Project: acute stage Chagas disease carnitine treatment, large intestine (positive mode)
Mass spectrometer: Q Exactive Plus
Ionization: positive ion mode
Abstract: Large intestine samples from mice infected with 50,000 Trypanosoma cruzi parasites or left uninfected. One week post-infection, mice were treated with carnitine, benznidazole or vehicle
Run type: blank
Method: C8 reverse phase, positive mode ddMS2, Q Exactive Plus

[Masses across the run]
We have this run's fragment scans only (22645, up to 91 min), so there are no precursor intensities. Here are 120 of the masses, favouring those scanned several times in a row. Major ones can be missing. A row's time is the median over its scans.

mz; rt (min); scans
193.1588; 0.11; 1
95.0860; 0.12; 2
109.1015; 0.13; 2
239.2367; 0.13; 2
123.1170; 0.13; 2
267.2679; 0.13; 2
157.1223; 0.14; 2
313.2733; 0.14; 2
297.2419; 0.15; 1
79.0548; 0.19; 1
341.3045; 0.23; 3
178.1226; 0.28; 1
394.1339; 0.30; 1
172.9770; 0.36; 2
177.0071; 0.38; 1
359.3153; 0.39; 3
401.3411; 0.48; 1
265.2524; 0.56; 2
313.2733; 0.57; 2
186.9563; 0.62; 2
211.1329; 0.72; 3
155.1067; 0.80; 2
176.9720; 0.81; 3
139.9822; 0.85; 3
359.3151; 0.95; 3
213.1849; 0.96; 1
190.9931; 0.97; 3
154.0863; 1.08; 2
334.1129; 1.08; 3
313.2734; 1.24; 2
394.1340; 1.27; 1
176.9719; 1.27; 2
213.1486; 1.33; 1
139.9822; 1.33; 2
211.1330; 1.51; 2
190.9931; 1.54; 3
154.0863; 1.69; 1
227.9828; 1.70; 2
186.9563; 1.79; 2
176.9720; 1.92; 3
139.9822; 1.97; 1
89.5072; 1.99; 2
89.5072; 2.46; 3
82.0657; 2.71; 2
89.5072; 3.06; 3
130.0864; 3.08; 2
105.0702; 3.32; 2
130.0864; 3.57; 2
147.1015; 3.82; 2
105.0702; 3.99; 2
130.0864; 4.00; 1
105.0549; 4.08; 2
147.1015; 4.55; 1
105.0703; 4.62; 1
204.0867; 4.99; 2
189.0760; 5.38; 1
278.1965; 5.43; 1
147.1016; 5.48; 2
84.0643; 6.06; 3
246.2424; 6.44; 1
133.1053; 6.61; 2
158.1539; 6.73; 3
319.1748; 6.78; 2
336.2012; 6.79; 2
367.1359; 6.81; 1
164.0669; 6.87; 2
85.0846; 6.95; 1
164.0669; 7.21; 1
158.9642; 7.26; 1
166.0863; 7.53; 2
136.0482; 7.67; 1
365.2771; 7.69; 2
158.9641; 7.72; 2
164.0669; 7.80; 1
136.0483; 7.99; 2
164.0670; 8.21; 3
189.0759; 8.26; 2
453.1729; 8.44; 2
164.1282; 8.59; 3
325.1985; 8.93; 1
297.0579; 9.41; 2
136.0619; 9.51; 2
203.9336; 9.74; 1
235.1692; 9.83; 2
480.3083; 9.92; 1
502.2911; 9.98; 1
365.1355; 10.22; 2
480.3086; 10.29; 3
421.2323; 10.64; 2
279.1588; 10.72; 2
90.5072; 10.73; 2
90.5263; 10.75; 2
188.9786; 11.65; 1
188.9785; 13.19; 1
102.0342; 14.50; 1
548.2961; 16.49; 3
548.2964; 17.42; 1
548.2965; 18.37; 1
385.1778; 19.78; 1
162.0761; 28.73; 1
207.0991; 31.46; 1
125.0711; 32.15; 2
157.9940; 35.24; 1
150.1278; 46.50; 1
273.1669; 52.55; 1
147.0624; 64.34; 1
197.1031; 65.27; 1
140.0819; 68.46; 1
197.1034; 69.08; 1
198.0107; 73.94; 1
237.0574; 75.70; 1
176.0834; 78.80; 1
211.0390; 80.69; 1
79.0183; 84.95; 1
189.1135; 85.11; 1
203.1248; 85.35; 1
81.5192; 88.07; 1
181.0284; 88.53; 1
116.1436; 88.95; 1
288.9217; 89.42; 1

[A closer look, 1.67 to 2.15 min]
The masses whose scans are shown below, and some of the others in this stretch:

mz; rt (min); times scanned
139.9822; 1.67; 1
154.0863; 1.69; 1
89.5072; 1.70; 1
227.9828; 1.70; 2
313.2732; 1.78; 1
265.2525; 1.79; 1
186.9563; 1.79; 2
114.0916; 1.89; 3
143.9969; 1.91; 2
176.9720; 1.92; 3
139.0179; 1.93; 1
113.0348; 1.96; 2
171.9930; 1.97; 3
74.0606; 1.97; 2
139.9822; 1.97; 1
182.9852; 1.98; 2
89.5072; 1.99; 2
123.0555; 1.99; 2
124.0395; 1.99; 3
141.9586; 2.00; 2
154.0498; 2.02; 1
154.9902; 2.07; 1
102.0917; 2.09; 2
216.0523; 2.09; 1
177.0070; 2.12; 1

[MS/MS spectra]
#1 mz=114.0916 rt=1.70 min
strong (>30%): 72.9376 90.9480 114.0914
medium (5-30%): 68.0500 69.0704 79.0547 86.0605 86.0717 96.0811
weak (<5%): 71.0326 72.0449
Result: C6H12NO+; most likely C6H11NO as [M+H]+. No structure assigned.

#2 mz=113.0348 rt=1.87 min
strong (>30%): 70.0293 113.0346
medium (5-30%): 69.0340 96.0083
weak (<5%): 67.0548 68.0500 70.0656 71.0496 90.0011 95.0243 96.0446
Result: Likely Uracil, O=c1cc[nH]c(=O)[nH]1 (C4H4N2O2, [M+H]+). Class: Diazines.
Annotated peaks:
- 113.0346 C4H5N2O2+ precursor
- 96.0083 C4H2NO2+ (loss of NH3)
- 95.0243 C4H3N2O+ (loss of H2O)
- 70.0293 C3H4NO+ (loss of HNCO)
Possible structures for C4H4N2O2 [M+H]+ (probability):
- Uracil, O=c1cc[nH]c(=O)[nH]1: 79%
- not listed: 21%

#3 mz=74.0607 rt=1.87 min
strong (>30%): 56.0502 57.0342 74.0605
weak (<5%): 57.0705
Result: Ion formula probably C3H8NO+.
Annotated peaks:
- 74.0605 C3H8NO+ precursor
- 57.0342 C3H5O+ (loss of NH3)
- 56.0502 C3H6N+ (loss of H2O)
Possible structures for C3H7NO [M+H]+ (probability):
- 2-aminoprop-2-en-1-ol, C=C(N)CO: 15%
- N-Methylacetamide, CNC(C)=O: 11%
- Propanamide, CCC(N)=O: 9%
- 3-aminoprop-2-en-1-ol, NC=CCO: 8%
- Aminoacetone, CC(=O)CN: 7%
- not listed: 50%

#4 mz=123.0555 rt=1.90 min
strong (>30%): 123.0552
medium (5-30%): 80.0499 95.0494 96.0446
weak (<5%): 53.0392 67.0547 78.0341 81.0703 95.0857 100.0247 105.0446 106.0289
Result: Tentatively Nicotinamide, NC(=O)c1cccnc1 or a related isomer (C6H6N2O, [M+H]+). Class: Pyridines and derivatives.
Annotated peaks:
- 123.0552 C6H7N2O+ precursor
- 106.0289 C6H4NO+ (loss of NH3)
- 96.0446 C5H6NO+ (loss of HCN)
- 80.0499 C5H6N+ (loss of HNCO)
- 78.0341 C5H4N+ (loss of CH3NO)
- 67.0547 C5H7+ (loss of CN2O)
- 53.0392 C4H5+ (loss of C2H2N2O)
Possible structures for C6H6N2O [M+H]+ (probability):
- Nicotinamide, NC(=O)c1cccnc1: 42%
- not listed: 58%

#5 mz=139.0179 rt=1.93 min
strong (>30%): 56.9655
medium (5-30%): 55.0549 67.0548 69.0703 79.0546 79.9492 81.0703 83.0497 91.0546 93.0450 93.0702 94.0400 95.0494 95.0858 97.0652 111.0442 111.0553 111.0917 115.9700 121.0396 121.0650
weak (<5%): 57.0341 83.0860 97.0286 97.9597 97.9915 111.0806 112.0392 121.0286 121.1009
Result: By mass alone: 94.0400 C4H4N3+.

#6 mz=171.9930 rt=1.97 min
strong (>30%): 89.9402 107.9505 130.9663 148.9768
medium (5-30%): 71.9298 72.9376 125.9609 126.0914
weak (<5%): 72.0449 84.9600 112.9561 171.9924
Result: Likely inorganic or metal-containing ion.

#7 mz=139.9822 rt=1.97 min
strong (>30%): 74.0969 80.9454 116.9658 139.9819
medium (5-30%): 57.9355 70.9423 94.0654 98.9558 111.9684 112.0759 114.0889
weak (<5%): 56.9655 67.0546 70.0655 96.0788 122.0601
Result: Likely inorganic or metal-containing ion.

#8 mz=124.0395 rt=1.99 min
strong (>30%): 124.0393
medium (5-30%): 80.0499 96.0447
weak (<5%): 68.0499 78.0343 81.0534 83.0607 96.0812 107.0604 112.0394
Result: [M+H]+ of C6H5NO2; probably nicotinic acid, O=C(O)c1cccnc1 or a near isomer. Class: Pyridines and derivatives.
Annotated peaks:
- 124.0393 C6H6NO2+ precursor
- 96.0447 C5H6NO+ (loss of CO)
- 80.0499 C5H6N+ (loss of CO2)
- 78.0343 C5H4N+ (loss of CH2O2)
- 68.0499 C4H6N+ (loss of C2O2)
Possible structures for C6H5NO2 [M+H]+ (probability):
- nicotinic acid, O=C(O)c1cccnc1: 37%
- Isonicotinic acid, O=C(O)c1ccncc1: 7%
- 1,4-dihydrofuro[3,4-b]pyrrol-6-one, O=C1OCc2cc[nH]c21: 3%
- not listed: 53%

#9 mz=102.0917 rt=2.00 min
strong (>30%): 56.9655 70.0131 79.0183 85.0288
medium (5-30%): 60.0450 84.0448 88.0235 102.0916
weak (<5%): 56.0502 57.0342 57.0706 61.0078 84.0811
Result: Losses from the precursor: C3H6 to 60.0450.

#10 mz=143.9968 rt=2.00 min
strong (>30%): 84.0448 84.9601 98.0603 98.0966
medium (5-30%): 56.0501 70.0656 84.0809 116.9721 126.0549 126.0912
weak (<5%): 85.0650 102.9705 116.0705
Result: No confident match or formula.

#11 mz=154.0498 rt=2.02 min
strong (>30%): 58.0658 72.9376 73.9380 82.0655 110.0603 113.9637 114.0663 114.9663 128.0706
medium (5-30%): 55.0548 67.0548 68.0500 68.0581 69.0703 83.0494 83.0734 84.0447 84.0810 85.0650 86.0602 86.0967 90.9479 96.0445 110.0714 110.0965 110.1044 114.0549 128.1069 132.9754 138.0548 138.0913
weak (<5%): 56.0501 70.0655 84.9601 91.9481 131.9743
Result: Ion formula probably C7H8NO3+. This spectrum alone may not be enough to confirm it. Much of the strong signal is not assigned to this ion.

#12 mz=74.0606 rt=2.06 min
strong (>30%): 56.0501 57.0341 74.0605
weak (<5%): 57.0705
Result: Ion formula probably C3H8NO+.
Annotated peaks:
- 74.0605 C3H8NO+ precursor
- 57.0341 C3H5O+ (loss of NH3)
- 56.0501 C3H6N+ (loss of H2O)
Possible structures for C3H7NO [M+H]+ (probability):
- 2-aminoprop-2-en-1-ol, C=C(N)CO: 15%
- N-Methylacetamide, CNC(C)=O: 11%
- Propanamide, CCC(N)=O: 9%
- 3-aminoprop-2-en-1-ol, NC=CCO: 8%
- Aminoacetone, CC(=O)CN: 7%
- not listed: 50%

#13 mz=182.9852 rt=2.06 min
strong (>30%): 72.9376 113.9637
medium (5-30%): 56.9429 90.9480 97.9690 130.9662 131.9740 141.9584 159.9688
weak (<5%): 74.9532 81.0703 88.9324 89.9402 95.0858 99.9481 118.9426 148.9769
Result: Likely inorganic or metal-containing ion.

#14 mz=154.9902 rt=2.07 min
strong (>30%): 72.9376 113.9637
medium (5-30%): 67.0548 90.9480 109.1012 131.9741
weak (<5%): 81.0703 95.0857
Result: Likely inorganic or metal-containing ion.

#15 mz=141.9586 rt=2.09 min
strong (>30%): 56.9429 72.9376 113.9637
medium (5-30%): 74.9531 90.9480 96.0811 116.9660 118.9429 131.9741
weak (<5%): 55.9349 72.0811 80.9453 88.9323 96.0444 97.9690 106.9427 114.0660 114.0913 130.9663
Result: Likely inorganic or metal-containing ion.

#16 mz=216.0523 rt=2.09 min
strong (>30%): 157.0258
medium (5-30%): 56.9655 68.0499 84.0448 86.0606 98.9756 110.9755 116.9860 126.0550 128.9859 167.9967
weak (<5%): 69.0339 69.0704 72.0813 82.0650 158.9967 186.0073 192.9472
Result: By mass alone: 126.0550 C6H8NO2+, 84.0448 C4H6NO+, 68.0499 C4H6N+.

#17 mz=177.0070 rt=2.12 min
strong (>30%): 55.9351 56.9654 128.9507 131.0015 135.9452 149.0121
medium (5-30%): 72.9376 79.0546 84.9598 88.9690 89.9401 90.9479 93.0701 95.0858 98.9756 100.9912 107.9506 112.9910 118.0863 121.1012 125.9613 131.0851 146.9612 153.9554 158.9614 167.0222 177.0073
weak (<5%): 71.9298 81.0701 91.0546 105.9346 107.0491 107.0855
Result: Likely inorganic or metal-containing ion.

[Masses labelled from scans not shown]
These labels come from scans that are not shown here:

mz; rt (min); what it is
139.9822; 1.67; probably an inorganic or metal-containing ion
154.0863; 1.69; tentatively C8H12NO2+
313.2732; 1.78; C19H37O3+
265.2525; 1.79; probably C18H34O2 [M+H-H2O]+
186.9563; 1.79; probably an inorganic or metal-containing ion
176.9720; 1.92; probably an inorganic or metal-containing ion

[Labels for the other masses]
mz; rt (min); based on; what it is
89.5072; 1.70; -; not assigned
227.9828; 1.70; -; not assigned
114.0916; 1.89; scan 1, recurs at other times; probably C6H11NO [M+H]+ (perhaps background, or a peak's tail)
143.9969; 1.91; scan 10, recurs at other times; not assigned (perhaps background, or a peak's tail)
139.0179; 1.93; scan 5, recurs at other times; not assigned (perhaps background, or a peak's tail)
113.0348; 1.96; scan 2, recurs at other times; likely Uracil, C4H4N2O2 [M+H]+ (perhaps background, or a peak's tail)
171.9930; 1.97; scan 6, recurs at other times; probably an inorganic or metal-containing ion (perhaps background, or a peak's tail)
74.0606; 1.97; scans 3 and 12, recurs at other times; tentatively C3H8NO+ (perhaps background, or a peak's tail)
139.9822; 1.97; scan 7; probably an inorganic or metal-containing ion
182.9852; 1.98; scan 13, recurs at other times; probably an inorganic or metal-containing ion (perhaps background, or a peak's tail)
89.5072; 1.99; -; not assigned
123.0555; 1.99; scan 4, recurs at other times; tentatively Nicotinamide or an isomer, C6H6N2O [M+H]+ (perhaps background, or a peak's tail)
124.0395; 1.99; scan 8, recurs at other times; likely nicotinic acid or an isomer, C6H5NO2 [M+H]+ (perhaps background, or a peak's tail)
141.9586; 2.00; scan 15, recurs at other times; probably an inorganic or metal-containing ion (perhaps background, or a peak's tail)
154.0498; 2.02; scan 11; tentatively C7H8NO3+ (the spectrum may be mixed)
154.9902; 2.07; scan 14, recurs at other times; probably an inorganic or metal-containing ion (perhaps background, or a peak's tail)
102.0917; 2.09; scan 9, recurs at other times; not assigned (perhaps background, or a peak's tail)
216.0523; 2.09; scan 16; not assigned
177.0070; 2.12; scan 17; probably an inorganic or metal-containing ion